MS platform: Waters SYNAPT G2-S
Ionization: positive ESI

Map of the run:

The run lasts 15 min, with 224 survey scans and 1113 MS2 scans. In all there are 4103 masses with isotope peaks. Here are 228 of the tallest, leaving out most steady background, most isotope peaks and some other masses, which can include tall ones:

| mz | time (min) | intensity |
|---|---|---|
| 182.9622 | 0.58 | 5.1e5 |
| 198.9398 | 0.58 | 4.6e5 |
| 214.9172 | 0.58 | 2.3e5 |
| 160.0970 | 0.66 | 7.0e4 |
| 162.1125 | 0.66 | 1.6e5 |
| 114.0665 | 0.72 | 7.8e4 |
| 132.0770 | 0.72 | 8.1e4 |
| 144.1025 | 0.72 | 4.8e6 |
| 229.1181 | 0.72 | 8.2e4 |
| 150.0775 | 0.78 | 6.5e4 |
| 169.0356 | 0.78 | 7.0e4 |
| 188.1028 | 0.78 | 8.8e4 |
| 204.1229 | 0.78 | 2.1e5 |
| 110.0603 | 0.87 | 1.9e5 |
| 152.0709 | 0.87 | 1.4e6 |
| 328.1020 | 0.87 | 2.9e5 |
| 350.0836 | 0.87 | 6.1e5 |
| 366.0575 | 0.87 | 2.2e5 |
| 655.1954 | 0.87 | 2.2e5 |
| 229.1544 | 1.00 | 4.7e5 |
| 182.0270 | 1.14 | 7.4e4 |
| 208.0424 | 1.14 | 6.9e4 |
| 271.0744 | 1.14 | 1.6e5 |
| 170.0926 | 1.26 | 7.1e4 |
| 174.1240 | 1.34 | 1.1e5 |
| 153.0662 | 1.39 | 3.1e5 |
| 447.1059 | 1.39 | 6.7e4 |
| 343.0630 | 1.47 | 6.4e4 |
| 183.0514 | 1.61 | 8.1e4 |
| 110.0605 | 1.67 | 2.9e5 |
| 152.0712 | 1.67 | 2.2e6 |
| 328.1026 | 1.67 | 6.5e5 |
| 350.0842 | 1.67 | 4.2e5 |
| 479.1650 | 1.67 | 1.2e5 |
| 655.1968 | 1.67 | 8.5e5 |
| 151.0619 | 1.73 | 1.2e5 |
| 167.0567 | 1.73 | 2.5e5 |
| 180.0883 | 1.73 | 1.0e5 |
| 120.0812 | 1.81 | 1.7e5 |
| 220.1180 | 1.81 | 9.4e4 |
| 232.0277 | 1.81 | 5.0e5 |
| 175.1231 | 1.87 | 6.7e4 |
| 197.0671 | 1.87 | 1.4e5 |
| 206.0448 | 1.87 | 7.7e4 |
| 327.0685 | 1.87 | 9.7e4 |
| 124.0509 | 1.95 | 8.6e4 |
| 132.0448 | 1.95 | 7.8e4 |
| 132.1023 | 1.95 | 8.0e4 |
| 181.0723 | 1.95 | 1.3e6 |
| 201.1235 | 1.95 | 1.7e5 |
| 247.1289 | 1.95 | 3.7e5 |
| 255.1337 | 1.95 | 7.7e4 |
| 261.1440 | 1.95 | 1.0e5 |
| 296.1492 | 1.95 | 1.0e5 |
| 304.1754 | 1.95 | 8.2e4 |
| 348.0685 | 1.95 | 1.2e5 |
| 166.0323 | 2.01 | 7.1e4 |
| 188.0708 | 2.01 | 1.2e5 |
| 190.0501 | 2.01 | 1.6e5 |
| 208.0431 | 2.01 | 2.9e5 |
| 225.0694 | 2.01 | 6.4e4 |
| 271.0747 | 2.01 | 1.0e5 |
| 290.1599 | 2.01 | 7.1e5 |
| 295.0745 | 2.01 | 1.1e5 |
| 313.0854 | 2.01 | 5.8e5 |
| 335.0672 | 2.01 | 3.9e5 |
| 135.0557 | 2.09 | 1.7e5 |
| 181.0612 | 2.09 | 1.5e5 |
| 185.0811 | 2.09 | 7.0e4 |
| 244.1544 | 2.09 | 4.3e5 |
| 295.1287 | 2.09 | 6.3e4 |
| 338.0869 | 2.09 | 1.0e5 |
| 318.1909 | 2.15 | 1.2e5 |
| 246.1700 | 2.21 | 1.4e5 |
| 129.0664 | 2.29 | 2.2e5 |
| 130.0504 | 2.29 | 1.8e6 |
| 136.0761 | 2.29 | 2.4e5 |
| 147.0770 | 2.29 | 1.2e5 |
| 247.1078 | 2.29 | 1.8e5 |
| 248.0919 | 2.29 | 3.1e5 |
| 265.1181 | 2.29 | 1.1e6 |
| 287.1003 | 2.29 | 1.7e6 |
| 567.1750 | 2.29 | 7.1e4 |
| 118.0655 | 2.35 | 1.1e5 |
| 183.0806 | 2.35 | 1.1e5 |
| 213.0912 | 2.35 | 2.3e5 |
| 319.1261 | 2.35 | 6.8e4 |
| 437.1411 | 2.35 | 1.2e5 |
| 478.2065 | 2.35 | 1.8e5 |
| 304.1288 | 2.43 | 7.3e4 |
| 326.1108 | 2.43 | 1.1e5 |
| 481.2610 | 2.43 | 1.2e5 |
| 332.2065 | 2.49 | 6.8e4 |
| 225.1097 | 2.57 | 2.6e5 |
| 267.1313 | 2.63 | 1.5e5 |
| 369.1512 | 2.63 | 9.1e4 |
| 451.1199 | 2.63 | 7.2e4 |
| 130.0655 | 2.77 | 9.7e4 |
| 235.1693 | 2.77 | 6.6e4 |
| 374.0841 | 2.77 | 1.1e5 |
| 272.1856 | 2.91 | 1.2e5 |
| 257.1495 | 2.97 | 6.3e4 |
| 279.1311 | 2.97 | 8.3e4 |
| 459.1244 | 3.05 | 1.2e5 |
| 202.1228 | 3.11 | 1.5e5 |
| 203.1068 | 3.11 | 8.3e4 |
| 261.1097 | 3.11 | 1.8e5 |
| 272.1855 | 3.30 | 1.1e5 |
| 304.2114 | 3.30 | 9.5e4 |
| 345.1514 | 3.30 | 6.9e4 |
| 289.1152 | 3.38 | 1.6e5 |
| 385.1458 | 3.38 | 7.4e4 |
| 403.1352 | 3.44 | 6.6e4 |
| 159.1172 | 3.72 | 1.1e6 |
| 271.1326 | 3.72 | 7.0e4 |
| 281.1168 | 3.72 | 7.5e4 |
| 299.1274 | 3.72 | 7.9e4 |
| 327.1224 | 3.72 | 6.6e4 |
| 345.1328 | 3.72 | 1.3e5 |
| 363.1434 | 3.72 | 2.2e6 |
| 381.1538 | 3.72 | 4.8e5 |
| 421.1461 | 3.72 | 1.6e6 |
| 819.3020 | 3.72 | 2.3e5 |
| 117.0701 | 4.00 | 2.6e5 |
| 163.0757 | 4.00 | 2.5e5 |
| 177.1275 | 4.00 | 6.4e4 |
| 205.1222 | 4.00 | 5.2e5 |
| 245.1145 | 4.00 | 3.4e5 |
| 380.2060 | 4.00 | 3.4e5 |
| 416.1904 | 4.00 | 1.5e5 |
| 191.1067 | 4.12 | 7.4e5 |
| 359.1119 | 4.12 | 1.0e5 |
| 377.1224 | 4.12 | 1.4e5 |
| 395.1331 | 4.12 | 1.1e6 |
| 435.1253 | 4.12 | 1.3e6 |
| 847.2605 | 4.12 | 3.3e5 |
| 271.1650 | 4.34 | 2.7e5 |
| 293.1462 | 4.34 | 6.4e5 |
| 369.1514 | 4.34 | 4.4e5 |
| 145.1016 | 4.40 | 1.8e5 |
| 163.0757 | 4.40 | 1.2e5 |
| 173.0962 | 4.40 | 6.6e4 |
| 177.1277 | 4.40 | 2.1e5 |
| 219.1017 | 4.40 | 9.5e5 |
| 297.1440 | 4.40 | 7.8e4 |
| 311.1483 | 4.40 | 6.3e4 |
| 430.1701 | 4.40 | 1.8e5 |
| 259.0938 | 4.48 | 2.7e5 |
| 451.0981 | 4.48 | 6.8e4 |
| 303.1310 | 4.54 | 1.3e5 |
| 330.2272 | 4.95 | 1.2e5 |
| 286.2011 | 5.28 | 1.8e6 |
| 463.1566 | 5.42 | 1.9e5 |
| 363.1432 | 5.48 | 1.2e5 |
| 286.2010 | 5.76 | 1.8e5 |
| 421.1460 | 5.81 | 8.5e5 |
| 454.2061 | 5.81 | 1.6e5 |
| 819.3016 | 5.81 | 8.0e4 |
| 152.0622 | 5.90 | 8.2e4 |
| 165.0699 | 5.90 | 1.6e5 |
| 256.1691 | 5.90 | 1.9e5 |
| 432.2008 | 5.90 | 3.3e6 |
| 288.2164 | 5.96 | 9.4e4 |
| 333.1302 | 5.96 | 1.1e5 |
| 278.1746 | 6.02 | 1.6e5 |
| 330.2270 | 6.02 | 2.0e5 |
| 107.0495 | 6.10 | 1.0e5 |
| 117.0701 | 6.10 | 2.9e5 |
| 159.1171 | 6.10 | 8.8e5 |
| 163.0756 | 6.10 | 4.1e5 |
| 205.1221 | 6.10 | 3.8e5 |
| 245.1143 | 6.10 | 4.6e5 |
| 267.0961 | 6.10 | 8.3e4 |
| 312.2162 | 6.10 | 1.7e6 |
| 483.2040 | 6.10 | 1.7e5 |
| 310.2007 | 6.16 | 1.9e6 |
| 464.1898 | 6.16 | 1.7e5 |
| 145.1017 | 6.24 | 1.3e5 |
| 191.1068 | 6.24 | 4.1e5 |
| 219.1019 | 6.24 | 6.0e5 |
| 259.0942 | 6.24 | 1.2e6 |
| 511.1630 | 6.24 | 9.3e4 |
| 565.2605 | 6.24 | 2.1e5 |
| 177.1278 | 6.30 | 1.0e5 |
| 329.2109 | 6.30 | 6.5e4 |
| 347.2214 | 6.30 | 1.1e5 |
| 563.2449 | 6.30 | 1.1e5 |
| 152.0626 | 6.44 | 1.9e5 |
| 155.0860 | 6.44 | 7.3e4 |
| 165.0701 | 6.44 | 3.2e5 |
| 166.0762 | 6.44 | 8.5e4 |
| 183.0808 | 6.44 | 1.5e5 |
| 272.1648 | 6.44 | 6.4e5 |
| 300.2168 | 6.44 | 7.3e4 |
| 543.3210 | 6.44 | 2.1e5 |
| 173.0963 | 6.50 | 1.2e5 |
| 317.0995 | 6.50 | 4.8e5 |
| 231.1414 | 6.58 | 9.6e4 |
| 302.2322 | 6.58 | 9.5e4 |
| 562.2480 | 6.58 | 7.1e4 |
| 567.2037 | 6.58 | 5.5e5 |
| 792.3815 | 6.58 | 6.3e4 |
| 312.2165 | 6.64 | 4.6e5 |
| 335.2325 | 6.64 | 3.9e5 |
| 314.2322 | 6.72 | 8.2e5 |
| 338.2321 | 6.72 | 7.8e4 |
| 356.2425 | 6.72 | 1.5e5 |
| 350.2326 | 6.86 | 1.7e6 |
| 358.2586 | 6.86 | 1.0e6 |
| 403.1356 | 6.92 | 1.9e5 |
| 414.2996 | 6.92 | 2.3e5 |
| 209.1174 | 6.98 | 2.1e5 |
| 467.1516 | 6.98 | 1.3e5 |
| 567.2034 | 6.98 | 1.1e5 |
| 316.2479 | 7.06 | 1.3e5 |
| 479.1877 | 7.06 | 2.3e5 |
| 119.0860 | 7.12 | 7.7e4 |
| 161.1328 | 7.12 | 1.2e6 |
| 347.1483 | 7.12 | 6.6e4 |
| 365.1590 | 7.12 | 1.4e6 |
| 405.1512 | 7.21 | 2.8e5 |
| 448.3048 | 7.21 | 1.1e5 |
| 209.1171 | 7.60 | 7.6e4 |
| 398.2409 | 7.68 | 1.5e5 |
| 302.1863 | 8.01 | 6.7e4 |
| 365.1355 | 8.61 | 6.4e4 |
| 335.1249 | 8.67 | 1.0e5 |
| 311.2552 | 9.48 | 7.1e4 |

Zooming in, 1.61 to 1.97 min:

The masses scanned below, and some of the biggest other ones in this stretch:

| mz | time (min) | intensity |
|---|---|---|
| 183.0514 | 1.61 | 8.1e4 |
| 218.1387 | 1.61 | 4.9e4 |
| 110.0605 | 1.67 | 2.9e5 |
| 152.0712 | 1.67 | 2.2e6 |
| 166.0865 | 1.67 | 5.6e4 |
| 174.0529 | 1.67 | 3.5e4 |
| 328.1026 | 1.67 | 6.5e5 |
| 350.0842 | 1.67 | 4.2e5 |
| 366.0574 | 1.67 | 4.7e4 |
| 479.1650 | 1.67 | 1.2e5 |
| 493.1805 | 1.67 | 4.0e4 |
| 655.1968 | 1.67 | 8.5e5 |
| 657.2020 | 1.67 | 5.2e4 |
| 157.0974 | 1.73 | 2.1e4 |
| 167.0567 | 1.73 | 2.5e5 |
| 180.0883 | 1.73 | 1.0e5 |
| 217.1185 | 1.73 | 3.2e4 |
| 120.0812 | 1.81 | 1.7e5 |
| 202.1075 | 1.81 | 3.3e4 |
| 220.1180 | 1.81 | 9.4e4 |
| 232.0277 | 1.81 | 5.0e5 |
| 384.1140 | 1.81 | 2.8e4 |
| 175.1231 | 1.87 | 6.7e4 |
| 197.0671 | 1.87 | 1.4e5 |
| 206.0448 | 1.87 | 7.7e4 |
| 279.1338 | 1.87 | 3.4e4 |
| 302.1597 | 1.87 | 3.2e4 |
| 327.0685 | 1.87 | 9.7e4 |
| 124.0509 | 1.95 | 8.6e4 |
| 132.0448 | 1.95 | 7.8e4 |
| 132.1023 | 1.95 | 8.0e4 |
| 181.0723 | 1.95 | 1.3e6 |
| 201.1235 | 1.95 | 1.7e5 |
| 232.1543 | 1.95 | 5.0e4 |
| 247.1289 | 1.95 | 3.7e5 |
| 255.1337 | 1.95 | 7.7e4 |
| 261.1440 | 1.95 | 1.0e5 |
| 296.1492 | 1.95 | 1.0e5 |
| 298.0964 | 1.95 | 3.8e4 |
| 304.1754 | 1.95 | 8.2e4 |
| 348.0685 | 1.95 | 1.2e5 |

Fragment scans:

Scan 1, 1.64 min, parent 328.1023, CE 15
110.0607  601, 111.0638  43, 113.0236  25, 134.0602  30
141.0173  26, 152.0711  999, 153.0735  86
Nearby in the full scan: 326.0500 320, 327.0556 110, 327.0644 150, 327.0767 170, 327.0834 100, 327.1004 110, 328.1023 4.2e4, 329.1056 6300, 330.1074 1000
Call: [M+H]+ of C14H17NO8; a weak lead is CC(=O)Nc1ccccc1OC1OC(C(=O)O)C(O)C(O)C1O or something close to it. (p = 0.52).
Peak formulas, by exact mass: 110.0607 = C6H8NO+ | 152.0711 = C8H10NO2+ (loss of C6H8O6)
Possible structures for C14H17NO8 [M+H]+ (probability): CC(=O)Nc1ccccc1OC1OC(C(=O)O)C(O)C(O)C1O, p=0.41 | Acetaminophen glucuronide, CC(=O)Nc1ccc(OC2OC(C(=O)O)C(O)C(O)C2O)cc1, p=0.11 | CC(=O)Nc1ccc(OC(=O)C2OC(O)C(O)C(O)C2O)cc1, p=0.04 | not listed, p=0.44

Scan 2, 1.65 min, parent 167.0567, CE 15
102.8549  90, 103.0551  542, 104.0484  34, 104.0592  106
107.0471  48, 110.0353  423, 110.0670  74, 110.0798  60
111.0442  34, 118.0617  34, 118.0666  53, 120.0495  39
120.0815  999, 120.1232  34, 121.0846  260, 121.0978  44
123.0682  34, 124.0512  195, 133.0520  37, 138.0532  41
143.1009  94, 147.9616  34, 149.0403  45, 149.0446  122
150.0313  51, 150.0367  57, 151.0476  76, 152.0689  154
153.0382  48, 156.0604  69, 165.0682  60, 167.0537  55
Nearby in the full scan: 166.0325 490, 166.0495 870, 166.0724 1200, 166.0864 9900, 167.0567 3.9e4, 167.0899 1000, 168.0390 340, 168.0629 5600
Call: Ion formula C6H7N4O2+; adduct and structure open. Much of the strong signal is not assigned to this ion.

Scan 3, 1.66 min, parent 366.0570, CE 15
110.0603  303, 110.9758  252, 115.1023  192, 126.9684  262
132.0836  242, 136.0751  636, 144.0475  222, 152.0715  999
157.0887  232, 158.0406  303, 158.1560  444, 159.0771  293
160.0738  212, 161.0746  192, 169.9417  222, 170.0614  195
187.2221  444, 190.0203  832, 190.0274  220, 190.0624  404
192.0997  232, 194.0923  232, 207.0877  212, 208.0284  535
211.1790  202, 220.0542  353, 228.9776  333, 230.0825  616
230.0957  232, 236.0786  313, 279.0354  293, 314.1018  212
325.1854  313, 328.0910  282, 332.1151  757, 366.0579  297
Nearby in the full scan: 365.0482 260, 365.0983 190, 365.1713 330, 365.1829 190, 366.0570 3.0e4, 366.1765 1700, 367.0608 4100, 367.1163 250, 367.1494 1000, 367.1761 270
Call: Comes out with scan 1, and together they fit one molecule, C14H17NO8, as [M+H]+ there and [M+K]+ here. That would make the ion C14H17KNO8+.

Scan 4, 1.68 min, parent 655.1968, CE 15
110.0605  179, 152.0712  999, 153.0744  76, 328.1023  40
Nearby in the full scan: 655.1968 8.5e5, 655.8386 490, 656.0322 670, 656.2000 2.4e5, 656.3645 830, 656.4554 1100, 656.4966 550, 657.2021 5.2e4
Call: Elutes with scan 1, and together they fit one molecule, C14H17NO8, as [M+H]+ there and [2M+H]+ here. That would make the ion C28H35N2O16+.
Peak formulas, by exact mass: 110.0605 = C6H8NO+ | 152.0712 = C8H10NO2+ | 328.1023 = C14H18NO8+

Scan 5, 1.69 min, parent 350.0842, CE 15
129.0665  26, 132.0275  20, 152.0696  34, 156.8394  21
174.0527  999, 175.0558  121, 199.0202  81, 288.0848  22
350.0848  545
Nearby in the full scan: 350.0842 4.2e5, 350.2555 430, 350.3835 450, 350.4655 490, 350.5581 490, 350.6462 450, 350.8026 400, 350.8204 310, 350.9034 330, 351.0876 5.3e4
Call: Comes out with scan 1, and the two masses fit one molecule, C14H17NO8, as [M+H]+ there and [M+Na]+ here. Going by this scan only: Likely Acetaminophen glucuronide, CC(=O)Nc1ccc(OC2OC(C(=O)O)C(O)C(O)C2O)cc1 or a close isomer (C14H17NO8, [M+Na]+). (p = 0.83).
Peak formulas, by exact mass: 174.0527 = C8H9NNaO2+ (loss of C6H8O6) | 199.0202 = C6H8NaO6+ (loss of C8H9NO2) | 350.0848 = C14H17NNaO8+ (precursor)
Possible structures for C14H17NO8 [M+Na]+ (probability): Acetaminophen glucuronide, CC(=O)Nc1ccc(OC2OC(C(=O)O)C(O)C(O)C2O)cc1, p=0.50 | not listed, p=0.50

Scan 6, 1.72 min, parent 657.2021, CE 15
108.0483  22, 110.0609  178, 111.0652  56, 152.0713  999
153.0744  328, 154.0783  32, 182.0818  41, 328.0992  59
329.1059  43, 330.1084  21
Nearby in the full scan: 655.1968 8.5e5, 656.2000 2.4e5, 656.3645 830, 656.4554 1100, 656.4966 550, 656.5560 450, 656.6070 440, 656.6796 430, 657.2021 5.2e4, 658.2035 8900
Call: Best ion formula, uncertain: C28H35N2O16+. What was isolated is the M+2 isotope of that ion. (p = 0.54)

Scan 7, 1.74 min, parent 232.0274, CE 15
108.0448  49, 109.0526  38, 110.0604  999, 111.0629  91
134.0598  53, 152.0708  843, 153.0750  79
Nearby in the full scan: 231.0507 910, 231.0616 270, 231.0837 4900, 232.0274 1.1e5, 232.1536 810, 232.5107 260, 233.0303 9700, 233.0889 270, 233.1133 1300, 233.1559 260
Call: Likely Paracetamol sulfate, CC(=O)Nc1ccc(OS(=O)(=O)O)cc1 (C8H9NO5S, [M+H]+). (p = 0.76).
Peak formulas, by exact mass: 108.0448 = C6H6NO+ (loss of C2H4O4S) | 110.0604 = C6H8NO+ (loss of C2H2O4S) | 134.0598 = C8H8NO+ from *c1ccc(NC(C)=O)cc1 | 152.0708 = C8H10NO2+ from *Oc1ccc(NC(C)=O)cc1
Possible structures for C8H9NO5S [M+H]+ (probability): Paracetamol sulfate, CC(=O)Nc1ccc(OS(=O)(=O)O)cc1, p=0.76 | not listed, p=0.24

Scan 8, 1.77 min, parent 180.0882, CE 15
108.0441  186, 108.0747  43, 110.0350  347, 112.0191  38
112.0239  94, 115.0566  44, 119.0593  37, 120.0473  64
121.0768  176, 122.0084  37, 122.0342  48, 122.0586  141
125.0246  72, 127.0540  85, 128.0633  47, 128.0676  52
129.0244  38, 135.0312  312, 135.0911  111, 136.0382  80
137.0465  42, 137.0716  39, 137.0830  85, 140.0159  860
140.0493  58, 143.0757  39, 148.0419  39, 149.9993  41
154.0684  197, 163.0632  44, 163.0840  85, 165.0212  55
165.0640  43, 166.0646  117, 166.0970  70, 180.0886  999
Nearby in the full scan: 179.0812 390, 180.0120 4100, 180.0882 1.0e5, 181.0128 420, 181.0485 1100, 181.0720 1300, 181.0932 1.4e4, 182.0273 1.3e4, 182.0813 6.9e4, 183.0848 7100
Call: Ion formula C7H10N5O+; adduct and structure open. This scan alone may not settle the call.

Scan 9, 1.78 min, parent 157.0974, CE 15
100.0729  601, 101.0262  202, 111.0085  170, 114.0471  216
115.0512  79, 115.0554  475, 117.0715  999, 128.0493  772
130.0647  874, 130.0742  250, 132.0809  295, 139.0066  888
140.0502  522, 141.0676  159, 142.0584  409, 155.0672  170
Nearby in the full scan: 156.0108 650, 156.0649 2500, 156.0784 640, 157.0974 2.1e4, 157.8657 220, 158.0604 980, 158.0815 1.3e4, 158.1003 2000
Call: Best ion formula, uncertain: C7H13N2O2+. Possibly formed in the source. Much of the strong signal is not assigned to this ion.

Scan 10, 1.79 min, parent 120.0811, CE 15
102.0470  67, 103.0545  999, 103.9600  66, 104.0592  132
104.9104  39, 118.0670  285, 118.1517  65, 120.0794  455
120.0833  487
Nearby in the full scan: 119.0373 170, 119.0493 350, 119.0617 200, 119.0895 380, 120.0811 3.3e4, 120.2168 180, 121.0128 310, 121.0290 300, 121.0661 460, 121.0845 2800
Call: Best ion formula, uncertain: C8H10N+. This scan alone may not settle the call. (p = 0.90).
Peak formulas, by exact mass: 103.0545 = C8H7+ (loss of NH3)

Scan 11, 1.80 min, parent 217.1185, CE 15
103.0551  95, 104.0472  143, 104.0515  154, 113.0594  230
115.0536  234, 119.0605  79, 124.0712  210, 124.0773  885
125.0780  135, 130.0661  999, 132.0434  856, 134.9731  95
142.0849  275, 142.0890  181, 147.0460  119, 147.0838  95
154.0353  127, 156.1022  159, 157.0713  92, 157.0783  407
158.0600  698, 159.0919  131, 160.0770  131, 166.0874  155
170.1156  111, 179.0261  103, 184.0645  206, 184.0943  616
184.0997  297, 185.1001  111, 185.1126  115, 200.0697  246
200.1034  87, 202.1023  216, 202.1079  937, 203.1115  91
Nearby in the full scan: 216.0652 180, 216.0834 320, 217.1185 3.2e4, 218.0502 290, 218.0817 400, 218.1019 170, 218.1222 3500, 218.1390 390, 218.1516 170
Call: Best ion formula, uncertain: C9H17N2O4+. Another ion of the same compound would help confirm this. Much of the strong signal is not assigned to this ion.

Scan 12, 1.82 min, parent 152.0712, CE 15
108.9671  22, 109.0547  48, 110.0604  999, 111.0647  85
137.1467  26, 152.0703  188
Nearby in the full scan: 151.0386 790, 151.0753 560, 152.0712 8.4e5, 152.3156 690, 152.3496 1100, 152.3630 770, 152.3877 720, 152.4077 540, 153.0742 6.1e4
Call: Ion formula C8H10NO2+; adduct and structure open. Possibly formed in the source. (p = 0.96).
Peak formulas, by exact mass: 110.0604 = C6H8NO+ (loss of C2H2O) | 152.0703 = C8H10NO2+ (precursor)

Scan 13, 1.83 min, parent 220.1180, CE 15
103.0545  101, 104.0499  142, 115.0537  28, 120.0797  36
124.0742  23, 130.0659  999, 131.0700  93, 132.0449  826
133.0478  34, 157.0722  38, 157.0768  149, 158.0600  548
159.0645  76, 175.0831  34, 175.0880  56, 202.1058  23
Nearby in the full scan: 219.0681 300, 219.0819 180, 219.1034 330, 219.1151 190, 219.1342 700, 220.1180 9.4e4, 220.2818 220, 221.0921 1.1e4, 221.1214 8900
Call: Likely pantothenic acid, CC(C)(CO)C(O)C(=O)NCCC(=O)O (C9H17NO5, [M+H]+). (p = 0.79).
Peak formulas, by exact mass: 103.0545 = C8H7+ | 104.0499 = C7H6N+ | 130.0659 = C9H8N+ | 132.0449 = C8H6NO+
Possible structures for C9H17NO5 [M+H]+ (probability): pantothenic acid, CC(C)(CO)C(O)C(=O)NCCC(=O)O, p=0.79 | 3-[(2,4-dihydroxy-4-methylpentanoyl)amino]propanoic acid, CC(C)(O)CC(O)C(=O)NCCC(=O)O, p=0.03 | not listed, p=0.18

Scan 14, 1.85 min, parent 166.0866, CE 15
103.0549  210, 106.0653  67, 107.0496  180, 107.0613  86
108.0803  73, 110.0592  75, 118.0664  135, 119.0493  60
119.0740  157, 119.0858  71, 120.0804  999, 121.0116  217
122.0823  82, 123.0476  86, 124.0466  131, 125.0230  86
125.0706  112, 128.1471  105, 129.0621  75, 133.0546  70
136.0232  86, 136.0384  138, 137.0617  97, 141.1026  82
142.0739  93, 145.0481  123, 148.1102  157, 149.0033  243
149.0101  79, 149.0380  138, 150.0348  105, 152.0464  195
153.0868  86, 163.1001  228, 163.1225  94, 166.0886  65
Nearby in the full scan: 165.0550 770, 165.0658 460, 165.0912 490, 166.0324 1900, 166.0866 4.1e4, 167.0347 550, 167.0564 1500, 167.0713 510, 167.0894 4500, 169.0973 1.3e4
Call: C9H12NO2+; most likely C9H11NO2 as [M+H]+. No structure assigned. (p = 0.72).
Peak formulas, by exact mass: 103.0549 = C8H7+ (loss of CH5NO2) | 106.0653 = C7H8N+ (loss of C2H4O2) | 107.0496 = C7H7O+ (loss of C2H5NO) | 108.0803 = C7H10N+ (loss of C2H2O2) | 110.0592 = C6H8NO+ (loss of C3H4O) | 118.0664 = C8H8N+ (loss of CH4O2) | 119.0493 = C8H7O+ (loss of CH5NO) | 120.0804 = C8H10N+ (loss of CH2O2) | 136.0384 = C7H6NO2+ (loss of C2H6)
Possible structures for C9H11NO2 [M+H]+ (probability): Phenylalanine, NC(Cc1ccccc1)C(=O)O, p=0.21 | not listed, p=0.79

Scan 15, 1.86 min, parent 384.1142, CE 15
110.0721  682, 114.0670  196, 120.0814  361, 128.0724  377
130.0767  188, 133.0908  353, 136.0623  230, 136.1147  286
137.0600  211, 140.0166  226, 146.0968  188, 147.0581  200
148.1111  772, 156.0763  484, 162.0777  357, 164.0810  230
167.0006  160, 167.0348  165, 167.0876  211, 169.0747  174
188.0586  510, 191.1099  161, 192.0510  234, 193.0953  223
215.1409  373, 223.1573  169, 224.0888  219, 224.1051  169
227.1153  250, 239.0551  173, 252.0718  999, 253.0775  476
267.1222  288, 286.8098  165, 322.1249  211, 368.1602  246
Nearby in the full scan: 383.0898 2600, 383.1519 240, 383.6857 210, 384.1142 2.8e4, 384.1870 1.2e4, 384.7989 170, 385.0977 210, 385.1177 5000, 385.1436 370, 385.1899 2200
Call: [M+H]+ of C14H17N5O8; a weak lead is S-N6-succinyladenosine, O=C(O)CC(Nc1ncnc2c1ncn2C1OC(CO)C(O)C1O)C(=O)O or something close to it. (p = 0.58).
Peak formulas, by exact mass: 110.0721 = C5H8N3+ | 114.0670 = C4H8N3O+ | 120.0814 = C8H10N+ | 136.0623 = C5H6N5+ | 137.0600 = C8H9O2+ | 146.0968 = C10H12N+ | 148.1111 = C10H14N+ | 156.0763 = C6H10N3O2+ | 162.0777 = C7H8N5+ | 164.0810 = C8H10N3O+ | 169.0747 = C11H9N2+ | 224.0888 = C6H14N3O6+ (loss of C8H4N2O2)
Possible structures for C14H17N5O8 [M+H]+ (probability): S-N6-succinyladenosine, O=C(O)CC(Nc1ncnc2c1ncn2C1OC(CO)C(O)C1O)C(=O)O, p=0.43 | not listed, p=0.57

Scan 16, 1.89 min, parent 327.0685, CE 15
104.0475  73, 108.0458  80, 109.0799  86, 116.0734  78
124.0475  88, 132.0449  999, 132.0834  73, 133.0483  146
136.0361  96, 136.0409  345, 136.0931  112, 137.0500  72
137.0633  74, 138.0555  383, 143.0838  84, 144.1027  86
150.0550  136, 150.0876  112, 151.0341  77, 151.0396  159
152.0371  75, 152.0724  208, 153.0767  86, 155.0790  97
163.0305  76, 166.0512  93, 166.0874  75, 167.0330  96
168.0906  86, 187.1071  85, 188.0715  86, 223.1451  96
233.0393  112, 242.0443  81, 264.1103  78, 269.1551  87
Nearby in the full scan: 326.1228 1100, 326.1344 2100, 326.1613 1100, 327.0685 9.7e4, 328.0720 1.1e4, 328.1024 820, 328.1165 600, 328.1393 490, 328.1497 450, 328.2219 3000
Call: Best ion formula, uncertain: C12H16NaO9+. This spectrum alone may not be enough to confirm it. Much of the strong signal is not assigned to this ion.

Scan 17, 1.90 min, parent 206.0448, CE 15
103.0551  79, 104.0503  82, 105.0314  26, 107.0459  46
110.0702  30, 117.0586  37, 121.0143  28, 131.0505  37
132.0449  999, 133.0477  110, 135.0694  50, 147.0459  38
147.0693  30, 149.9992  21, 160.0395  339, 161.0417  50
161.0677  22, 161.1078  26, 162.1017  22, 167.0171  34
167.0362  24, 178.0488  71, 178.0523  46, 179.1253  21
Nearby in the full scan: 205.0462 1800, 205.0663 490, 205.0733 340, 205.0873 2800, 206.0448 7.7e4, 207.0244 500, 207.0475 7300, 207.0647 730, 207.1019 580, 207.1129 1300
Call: Tentatively xanthurenic acid, O=C(O)c1cc(O)c2cccc(O)c2n1 (C10H7NO4, [M+H]+). (p = 0.69).
Peak formulas, by exact mass: 103.0551 = C8H7+ (loss of C2HNO4) | 104.0503 = C7H6N+ (loss of C3H2O4) | 132.0449 = C8H6NO+ (loss of C2H2O3) | 160.0395 = C9H6NO2+ (loss of CH2O2) | 178.0488 = C9H8NO3+ (loss of CO)
Possible structures for C10H7NO4 [M+H]+ (probability): xanthurenic acid, O=C(O)c1cc(O)c2cccc(O)c2n1, p=0.69 | not listed, p=0.31

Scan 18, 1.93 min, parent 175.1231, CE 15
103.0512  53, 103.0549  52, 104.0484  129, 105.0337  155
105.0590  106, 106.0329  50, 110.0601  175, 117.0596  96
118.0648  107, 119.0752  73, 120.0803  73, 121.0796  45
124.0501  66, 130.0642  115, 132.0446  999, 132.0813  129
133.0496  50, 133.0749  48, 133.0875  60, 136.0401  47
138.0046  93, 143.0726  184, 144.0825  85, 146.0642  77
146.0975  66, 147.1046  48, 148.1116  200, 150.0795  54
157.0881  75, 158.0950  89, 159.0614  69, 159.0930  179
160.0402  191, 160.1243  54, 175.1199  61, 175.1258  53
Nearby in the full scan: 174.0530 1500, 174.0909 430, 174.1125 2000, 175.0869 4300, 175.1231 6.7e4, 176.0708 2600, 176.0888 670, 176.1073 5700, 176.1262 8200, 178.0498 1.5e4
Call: Best ion formula, uncertain: C11H15N2+. Much of the strong signal is not assigned to this ion.

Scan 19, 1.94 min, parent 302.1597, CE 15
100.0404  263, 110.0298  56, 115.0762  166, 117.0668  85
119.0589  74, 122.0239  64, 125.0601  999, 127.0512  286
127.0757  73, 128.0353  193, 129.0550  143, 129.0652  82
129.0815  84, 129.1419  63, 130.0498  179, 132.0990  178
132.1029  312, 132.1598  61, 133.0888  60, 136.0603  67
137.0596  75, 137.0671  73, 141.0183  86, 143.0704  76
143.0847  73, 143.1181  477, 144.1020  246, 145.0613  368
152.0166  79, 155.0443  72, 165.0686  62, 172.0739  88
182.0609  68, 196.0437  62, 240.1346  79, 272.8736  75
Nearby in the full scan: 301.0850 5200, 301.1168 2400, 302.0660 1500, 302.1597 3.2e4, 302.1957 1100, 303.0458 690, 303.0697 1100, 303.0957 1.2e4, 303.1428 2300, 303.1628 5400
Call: Best ion formula, uncertain: C14H24NO6+. This scan alone may not settle the call. (p = 0.87).
Peak formulas, by exact mass: 100.0404 = C4H6NO2+ | 115.0762 = C6H11O2+ (loss of C8H13NO4) | 122.0239 = C6H4NO2+ | 125.0601 = C7H9O2+ (loss of C7H15NO4) | 127.0757 = C7H11O2+ (loss of C7H13NO4) | 128.0353 = C5H6NO3+ (loss of C9H18O3) | 129.0550 = C6H9O3+ (loss of C8H15NO3) | 130.0498 = C5H8NO3+ (loss of C9H16O3) | 132.1029 = C6H14NO2+ (loss of C8H10O4) | 136.0603 = C4H10NO4+ (loss of C10H14O2) | 137.0596 = C8H9O2+ (loss of C6H15NO4) | 141.0183 = C6H5O4+ (loss of C8H19NO2) | 143.0704 = C7H11O3+ (loss of C7H13NO3) | 143.0847 = C11H11+ | 144.1020 = C7H14NO2+ (loss of C7H10O4) | 165.0686 = C13H9+

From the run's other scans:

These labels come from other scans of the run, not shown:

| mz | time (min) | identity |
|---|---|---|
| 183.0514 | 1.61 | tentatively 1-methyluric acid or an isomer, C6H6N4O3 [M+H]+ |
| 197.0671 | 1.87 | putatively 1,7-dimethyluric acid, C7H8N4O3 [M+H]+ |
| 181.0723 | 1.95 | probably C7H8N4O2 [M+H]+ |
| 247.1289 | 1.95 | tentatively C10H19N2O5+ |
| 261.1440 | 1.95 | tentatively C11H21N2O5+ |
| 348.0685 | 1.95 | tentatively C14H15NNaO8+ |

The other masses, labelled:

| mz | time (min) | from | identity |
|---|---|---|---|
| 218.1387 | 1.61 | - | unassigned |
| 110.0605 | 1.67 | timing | probably an in-source fragment of the molecule that gives 152.0712 (C8H10NO2+) |
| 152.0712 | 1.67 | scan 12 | probably C8H10NO2+ |
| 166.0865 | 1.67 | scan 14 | probably C9H11NO2 [M+H]+ |
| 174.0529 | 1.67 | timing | probably an in-source fragment of the molecule that gives 350.0842 (likely Acetaminophen glucuronide or an isomer) |
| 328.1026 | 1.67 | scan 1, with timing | tentatively CC(=O)Nc1ccccc1OC1OC(C(=O)O)C(O)C(O)C1O or an isomer, C14H17NO8 [M+H]+, though it may just be [M+H]+ of the molecule that gives 350.0842 (likely Acetaminophen glucuronide or an isomer) |
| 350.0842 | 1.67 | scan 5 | likely Acetaminophen glucuronide or an isomer, C14H17NO8 [M+Na]+ |
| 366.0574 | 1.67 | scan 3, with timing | probably [M+K]+ of the molecule that gives 350.0842 (likely Acetaminophen glucuronide or an isomer) |
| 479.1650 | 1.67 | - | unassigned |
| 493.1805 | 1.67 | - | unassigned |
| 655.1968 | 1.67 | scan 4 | C28H35N2O16+ |
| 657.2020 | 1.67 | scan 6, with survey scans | probably an isotope peak of 655.1968 |
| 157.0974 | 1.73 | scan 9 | tentatively C7H13N2O2+ (the spectrum may be mixed) |
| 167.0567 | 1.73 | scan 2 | probably C6H7N4O2+ (the spectrum may be mixed) |
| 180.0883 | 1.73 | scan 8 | probably C7H10N5O+ |
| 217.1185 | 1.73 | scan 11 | tentatively C9H17N2O4+ (the spectrum may be mixed) |
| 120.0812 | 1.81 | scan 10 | tentatively C8H10N+ |
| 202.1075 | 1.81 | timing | probably [M+H-H2O]+ of the molecule that gives 220.1180 (likely pantothenic acid) |
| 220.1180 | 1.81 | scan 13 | likely pantothenic acid, C9H17NO5 [M+H]+ |
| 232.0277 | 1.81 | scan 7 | likely Paracetamol sulfate, C8H9NO5S [M+H]+ |
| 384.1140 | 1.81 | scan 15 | tentatively S-N6-succinyladenosine or an isomer, C14H17N5O8 [M+H]+ |
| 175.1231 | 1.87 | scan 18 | tentatively C11H15N2+ (the spectrum may be mixed) |
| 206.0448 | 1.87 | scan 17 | tentatively xanthurenic acid, C10H7NO4 [M+H]+ |
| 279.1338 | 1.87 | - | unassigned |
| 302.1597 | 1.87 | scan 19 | tentatively C14H24NO6+ |
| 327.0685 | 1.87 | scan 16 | tentatively C12H16NaO9+ (the spectrum may be mixed) |
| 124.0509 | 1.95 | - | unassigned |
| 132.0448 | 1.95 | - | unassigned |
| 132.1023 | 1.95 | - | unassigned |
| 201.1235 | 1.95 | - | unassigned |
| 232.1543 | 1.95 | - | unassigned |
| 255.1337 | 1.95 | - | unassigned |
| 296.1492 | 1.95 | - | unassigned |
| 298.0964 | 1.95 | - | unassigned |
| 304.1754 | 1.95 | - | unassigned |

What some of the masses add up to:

- At 1.67 min, 3 masses probably come from one molecule, likely Acetaminophen glucuronide or an isomer (C14H17NO8): 350.0842 [M+Na]+, 366.0574 [M+K]+ and 174.0529 fragment.
- At 1.81 min, 2 masses probably come from one molecule, likely pantothenic acid (C9H17NO5): 220.1180 [M+H]+ and 202.1075 [M+H-H2O]+.